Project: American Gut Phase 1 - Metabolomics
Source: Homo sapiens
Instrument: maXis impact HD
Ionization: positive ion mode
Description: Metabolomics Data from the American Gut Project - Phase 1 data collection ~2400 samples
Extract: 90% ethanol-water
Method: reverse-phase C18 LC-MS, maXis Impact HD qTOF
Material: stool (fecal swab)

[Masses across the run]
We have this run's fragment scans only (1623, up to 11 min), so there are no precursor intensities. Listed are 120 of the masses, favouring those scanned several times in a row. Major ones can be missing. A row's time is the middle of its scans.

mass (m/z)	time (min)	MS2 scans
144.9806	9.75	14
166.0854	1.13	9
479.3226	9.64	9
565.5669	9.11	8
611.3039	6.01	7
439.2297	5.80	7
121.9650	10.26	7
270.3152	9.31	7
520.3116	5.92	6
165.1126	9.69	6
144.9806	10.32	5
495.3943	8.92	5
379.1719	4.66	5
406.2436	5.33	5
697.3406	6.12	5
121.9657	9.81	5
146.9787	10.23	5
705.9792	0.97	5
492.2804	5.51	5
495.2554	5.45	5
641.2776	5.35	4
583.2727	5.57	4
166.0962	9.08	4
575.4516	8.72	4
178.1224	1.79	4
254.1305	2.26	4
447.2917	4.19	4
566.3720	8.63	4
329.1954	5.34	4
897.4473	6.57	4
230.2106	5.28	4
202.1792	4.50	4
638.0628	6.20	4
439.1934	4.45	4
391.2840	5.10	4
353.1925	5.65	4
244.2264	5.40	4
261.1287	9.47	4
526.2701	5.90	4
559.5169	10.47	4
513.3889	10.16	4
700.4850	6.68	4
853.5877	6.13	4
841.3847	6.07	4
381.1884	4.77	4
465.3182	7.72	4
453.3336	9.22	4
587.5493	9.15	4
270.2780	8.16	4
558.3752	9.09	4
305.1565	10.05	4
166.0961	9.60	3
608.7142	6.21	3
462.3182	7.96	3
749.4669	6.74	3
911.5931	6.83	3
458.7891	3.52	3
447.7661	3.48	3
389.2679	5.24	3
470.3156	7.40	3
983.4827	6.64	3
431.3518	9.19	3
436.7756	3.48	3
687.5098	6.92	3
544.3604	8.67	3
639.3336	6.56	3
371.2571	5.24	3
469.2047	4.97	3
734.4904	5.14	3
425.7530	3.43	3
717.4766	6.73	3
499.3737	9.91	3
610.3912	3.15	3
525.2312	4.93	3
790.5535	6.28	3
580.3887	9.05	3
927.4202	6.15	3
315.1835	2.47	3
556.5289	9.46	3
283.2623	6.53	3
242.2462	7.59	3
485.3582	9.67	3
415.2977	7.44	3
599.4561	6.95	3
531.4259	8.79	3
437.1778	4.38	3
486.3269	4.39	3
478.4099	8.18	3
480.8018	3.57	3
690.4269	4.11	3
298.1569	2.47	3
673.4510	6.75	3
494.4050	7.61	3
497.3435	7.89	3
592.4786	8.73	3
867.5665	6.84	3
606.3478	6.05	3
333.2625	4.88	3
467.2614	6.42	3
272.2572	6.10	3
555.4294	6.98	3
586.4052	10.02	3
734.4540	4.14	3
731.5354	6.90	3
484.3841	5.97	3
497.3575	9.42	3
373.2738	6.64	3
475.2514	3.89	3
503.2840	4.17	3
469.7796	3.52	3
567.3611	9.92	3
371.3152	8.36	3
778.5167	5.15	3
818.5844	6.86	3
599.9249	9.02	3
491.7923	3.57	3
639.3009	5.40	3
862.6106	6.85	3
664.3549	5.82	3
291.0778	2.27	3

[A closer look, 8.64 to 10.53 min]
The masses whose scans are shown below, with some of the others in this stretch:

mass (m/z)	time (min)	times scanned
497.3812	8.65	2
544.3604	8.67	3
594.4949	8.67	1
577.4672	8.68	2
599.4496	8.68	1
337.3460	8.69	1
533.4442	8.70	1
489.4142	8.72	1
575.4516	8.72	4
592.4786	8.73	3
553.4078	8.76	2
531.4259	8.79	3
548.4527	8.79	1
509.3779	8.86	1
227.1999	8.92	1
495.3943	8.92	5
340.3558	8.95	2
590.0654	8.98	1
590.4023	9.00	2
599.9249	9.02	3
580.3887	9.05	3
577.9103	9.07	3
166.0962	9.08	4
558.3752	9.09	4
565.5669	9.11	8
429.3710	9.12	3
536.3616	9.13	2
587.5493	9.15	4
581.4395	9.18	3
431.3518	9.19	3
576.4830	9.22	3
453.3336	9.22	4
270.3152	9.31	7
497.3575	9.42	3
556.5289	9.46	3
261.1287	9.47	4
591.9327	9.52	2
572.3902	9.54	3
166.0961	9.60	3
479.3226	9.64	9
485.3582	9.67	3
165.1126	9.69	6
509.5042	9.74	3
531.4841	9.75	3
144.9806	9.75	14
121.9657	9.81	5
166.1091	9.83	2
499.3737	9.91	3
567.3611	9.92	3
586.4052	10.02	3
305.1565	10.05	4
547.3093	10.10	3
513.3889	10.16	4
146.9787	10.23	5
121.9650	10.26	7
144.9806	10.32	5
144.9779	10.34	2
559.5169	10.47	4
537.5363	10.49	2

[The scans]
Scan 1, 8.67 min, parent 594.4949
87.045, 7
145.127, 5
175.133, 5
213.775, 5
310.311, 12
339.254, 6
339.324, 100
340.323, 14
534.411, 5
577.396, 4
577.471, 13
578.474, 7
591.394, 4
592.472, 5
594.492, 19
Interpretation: Ion formula probably C32H68NO8+. This ion alone may not settle the call. Much of the strong signal is not assigned to this ion.

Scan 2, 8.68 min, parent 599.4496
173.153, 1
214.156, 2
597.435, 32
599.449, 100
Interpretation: Ion formula probably C32H64NaO8+. This ion alone may not settle the call.

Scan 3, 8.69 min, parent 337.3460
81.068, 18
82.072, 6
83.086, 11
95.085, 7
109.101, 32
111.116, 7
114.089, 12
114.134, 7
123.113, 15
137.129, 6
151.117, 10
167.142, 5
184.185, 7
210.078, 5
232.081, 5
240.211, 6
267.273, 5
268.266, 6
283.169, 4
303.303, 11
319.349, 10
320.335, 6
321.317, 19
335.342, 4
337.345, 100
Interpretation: Ion formula probably C23H45O+. This scan alone may not settle the call.

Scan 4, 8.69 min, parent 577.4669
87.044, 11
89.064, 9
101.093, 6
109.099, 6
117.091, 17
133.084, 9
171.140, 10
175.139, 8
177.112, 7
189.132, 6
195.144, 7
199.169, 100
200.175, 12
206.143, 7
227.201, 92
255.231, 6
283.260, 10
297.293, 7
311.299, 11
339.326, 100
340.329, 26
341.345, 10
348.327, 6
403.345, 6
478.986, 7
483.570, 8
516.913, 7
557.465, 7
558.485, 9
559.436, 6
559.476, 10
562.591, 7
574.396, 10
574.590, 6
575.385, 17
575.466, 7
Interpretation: Likely formula C32H64O8 ([M+H]+, ion C32H65O8+). Confidence 0.71.
Peaks: 87.044 = C4H7O2+; 117.091 = C6H13O2+; 199.169 = C12H23O2+; 227.201 = C14H27O2+; 255.231 = C16H31O2+; 339.326 = C22H43O2+

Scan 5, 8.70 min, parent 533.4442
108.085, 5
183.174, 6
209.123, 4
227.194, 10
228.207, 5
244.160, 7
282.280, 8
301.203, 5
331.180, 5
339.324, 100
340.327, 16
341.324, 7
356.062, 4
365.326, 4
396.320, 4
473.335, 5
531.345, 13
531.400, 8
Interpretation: Ion formula probably C30H61O7+. This scan alone may not settle the call. Confidence 0.73.
Peaks: 183.174 = C12H23O+; 339.324 = C22H43O2+
Structure candidates for C30H60O7 [M+H]+, most likely first: CCCCCCCCCCCCCCCCCCCC(=O)OCCOCCOCCOCCOCCO (in silico) 0.14; something else 0.86

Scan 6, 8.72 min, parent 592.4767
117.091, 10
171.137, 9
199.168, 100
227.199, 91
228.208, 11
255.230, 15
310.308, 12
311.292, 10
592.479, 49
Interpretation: Ion formula probably C32H66NO8+. This ion alone may not settle the call. Confidence 0.78.
Peaks: 117.091 = C6H13O2+; 171.137 = C10H19O2+; 227.199 = C14H27O2+; 255.230 = C16H31O2+; 310.308 = C20H40NO+; 311.292 = C20H39O2+; 592.479 = C32H66NO8+ (precursor)

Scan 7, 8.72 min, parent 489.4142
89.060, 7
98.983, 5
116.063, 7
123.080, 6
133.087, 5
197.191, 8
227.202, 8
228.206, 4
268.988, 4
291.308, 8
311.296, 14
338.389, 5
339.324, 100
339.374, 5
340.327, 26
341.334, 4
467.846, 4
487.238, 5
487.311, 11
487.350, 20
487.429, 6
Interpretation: Ion formula probably C28H57O6+. Confidence 0.64.
Peaks: 123.080 = C8H11O+; 311.296 = C20H39O2+; 339.324 = C22H43O2+
Structure candidates for C28H56O6 [M+H]+, most likely first: CCCCCCCCC=CCCCCCCCCOCCOCCOCCOCCOCCO 0.14; CCCCCCCCOCCOCCOCCOCCCC(=O)OCCCCCCCC(C)C 0.04; something else 0.82

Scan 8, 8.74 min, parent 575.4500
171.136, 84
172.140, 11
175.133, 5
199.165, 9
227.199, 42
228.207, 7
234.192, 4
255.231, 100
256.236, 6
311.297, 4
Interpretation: Ion formula probably C32H63O8+. This scan alone may not settle the call. Confidence 0.79.
Peaks: 175.133 = C9H19O3+; 227.199 = C14H27O2+; 255.231 = C16H31O2+

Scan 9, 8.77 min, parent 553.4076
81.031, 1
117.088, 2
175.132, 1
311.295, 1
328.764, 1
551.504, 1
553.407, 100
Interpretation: Ion formula probably C30H58NaO7+. This ion alone may not settle the call.

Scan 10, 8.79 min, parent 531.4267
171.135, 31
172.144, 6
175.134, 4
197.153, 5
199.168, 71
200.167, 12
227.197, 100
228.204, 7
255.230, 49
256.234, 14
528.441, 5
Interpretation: Composition C30H59O7+; not identified further. This scan alone may not settle the call. Much of the strong signal is not assigned to this ion.

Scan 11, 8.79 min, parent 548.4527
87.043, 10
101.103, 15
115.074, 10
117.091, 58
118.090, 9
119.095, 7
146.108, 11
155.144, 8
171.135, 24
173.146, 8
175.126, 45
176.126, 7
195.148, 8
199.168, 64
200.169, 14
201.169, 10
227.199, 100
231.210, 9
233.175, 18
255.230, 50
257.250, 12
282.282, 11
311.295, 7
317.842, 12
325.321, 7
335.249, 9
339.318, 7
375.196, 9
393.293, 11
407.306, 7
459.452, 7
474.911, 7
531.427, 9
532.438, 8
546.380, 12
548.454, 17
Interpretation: Ion formula probably C30H62NO7+. Confidence 0.71.
Peaks: 87.043 = C4H7O2+; 117.091 = C6H13O2+; 199.168 = C12H23O2+; 227.199 = C14H27O2+; 231.210 = C17H27+; 233.175 = C12H25O4+; 255.230 = C16H31O2+; 311.295 = C20H39O2+; 531.427 = C30H59O7+ loss of NH3; 548.454 = C30H62NO7+ (precursor)

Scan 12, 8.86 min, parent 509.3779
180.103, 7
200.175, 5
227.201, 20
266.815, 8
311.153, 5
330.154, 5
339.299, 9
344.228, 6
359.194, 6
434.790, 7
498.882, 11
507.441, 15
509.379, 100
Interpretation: Ion formula probably C28H54NaO6+. This ion alone may not settle the call.

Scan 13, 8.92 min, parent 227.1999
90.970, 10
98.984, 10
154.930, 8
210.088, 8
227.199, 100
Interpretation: Ion formula probably C14H27O2+.

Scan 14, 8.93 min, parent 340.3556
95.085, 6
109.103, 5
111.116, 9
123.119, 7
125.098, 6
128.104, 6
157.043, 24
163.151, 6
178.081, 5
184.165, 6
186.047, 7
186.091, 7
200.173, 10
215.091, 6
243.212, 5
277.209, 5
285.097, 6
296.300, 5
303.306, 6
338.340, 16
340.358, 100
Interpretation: Ion formula probably C22H46NO+. This scan alone may not settle the call.

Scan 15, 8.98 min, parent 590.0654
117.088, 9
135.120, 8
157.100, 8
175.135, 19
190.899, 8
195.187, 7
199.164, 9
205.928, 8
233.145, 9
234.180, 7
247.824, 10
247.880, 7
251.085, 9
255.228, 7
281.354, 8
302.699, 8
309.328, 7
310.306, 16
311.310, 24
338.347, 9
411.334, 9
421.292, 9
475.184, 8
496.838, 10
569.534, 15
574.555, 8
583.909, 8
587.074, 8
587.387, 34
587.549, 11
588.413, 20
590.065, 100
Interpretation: Reads as inorganic or metal-containing ion. This scan alone may not settle the call. Confidence 0.69.

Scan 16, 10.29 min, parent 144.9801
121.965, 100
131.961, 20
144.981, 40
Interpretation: Reads as inorganic or metal-containing ion. Confidence 0.80.

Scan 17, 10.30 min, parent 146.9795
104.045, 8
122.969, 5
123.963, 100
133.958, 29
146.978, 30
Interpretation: Reads as inorganic or metal-containing ion. Confidence 0.80.

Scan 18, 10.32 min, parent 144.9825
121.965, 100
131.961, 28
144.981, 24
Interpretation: Reads as inorganic or metal-containing ion. Confidence 0.80.

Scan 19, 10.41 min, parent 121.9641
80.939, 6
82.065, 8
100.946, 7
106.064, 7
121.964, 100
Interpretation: Reads as inorganic or metal-containing ion. This scan alone may not settle the call. Confidence 0.64.

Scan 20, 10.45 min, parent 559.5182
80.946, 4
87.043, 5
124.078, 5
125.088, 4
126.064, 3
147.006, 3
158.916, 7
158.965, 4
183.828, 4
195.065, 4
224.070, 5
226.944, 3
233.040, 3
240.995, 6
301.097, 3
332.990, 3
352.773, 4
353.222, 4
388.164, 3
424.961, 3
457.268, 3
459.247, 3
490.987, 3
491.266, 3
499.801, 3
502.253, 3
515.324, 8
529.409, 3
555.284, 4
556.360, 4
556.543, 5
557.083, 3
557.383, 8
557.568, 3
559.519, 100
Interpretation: Ion formula probably C34H68N2NaO2+. This ion alone may not settle the call.

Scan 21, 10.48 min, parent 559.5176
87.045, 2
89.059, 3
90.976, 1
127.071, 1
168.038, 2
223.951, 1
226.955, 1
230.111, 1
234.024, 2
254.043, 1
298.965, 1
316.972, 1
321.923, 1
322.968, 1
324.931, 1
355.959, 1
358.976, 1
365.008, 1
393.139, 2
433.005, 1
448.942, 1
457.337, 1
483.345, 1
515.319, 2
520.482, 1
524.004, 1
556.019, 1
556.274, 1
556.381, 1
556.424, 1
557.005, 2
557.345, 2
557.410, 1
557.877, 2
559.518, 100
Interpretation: Composition C34H68N2NaO2+; not identified further. This ion alone may not settle the call.

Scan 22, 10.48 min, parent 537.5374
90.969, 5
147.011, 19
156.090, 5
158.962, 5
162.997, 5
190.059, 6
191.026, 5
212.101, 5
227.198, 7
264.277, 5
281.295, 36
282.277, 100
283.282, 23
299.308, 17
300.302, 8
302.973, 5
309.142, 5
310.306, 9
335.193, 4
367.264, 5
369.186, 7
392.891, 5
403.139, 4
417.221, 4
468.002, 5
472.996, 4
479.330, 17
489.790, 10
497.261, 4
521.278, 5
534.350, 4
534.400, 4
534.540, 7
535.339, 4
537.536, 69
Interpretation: Likely formula C34H68N2O2 ([M+H]+, ion C34H69N2O2+). This scan alone may not settle the call. Confidence 0.79.
Peaks: 281.295 = C18H37N2+; 282.277 = C18H36NO+; 537.536 = C34H69N2O2+ (precursor)
Structure candidates for C34H68N2O2 [M+H]+, most likely first: N-[2-(hexadecanoylamino)ethyl]hexadecanamide, CCCCCCCCCCCCCCCC(=O)NCCNC(=O)CCCCCCCCCCCCCCC 0.24; 2-hexyl-N-[2-(2-hexyldecanoylamino)ethyl]decanamide, CCCCCCCCC(CCCCCC)C(=O)NCCNC(=O)C(CCCCCC)CCCCCCCC 0.04; something else 0.72

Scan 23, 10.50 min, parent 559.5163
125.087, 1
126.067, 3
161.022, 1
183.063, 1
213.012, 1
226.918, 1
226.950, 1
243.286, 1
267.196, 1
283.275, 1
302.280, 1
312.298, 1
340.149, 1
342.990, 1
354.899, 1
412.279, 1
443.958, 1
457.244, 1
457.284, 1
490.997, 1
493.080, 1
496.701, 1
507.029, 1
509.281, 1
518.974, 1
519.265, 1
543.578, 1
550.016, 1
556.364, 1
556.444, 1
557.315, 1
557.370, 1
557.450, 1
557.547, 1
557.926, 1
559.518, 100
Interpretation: Comes out with scan 22, and the two masses fit one molecule, C34H68N2O2, as [M+H]+ there and [M+Na]+ here. So this ion is probably C34H68N2NaO2+.

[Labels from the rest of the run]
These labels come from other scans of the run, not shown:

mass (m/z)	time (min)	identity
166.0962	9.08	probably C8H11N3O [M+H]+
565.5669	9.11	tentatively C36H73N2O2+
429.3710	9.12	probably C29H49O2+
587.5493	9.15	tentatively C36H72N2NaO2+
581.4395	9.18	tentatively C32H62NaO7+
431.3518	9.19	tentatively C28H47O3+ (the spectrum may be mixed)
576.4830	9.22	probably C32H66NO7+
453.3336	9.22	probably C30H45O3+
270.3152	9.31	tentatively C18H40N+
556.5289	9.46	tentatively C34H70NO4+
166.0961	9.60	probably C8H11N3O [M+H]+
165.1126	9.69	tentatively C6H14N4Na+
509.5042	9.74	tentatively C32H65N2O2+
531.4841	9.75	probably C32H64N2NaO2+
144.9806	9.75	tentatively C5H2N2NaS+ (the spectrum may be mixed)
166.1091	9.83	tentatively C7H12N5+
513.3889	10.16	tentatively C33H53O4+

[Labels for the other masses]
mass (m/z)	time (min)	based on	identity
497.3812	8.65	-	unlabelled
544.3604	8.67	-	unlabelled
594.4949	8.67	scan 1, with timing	probably [M+NH4]+ of the molecule that gives 577.4672 (C32H64O8)
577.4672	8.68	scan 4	probably C32H64O8 [M+H]+
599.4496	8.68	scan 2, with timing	probably [M+Na]+ of the molecule that gives 577.4672 (C32H64O8)
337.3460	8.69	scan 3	tentatively C23H45O+
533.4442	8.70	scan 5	tentatively C30H61O7+
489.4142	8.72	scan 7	tentatively C28H57O6+
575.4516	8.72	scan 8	tentatively C32H63O8+
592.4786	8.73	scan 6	tentatively C32H66NO8+
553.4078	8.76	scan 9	tentatively C30H58NaO7+
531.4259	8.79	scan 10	probably C30H59O7+ (the spectrum may be mixed)
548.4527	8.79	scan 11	tentatively C30H62NO7+
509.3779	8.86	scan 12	tentatively C28H54NaO6+
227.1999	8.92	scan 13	tentatively C14H27O2+
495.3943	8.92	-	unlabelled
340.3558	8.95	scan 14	tentatively C22H46NO+
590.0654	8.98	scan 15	probably an inorganic or metal-containing ion
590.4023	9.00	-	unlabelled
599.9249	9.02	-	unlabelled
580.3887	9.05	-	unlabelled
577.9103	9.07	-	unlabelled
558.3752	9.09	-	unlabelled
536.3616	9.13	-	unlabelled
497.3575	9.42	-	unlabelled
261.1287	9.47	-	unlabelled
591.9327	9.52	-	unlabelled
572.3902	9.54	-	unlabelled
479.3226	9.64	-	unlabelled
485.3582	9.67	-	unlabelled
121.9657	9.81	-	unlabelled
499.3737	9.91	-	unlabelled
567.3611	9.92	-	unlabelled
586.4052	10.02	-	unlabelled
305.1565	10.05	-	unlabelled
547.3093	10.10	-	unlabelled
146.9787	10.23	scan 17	probably an inorganic or metal-containing ion
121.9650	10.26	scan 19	probably an inorganic or metal-containing ion
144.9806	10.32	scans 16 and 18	probably an inorganic or metal-containing ion
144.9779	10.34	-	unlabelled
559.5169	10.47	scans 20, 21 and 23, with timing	probably [M+Na]+ of the molecule that gives 537.5363 (C34H68N2O2)
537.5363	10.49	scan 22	probably C34H68N2O2 [M+H]+

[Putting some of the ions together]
- At 8.68 min, 3 masses probably come from one molecule, C32H64O8: 577.4672 [M+H]+, 599.4496 [M+Na]+ and 594.4949 [M+NH4]+.
- At 10.49 min, 2 masses probably come from one molecule, C34H68N2O2: 537.5363 [M+H]+ and 559.5169 [M+Na]+.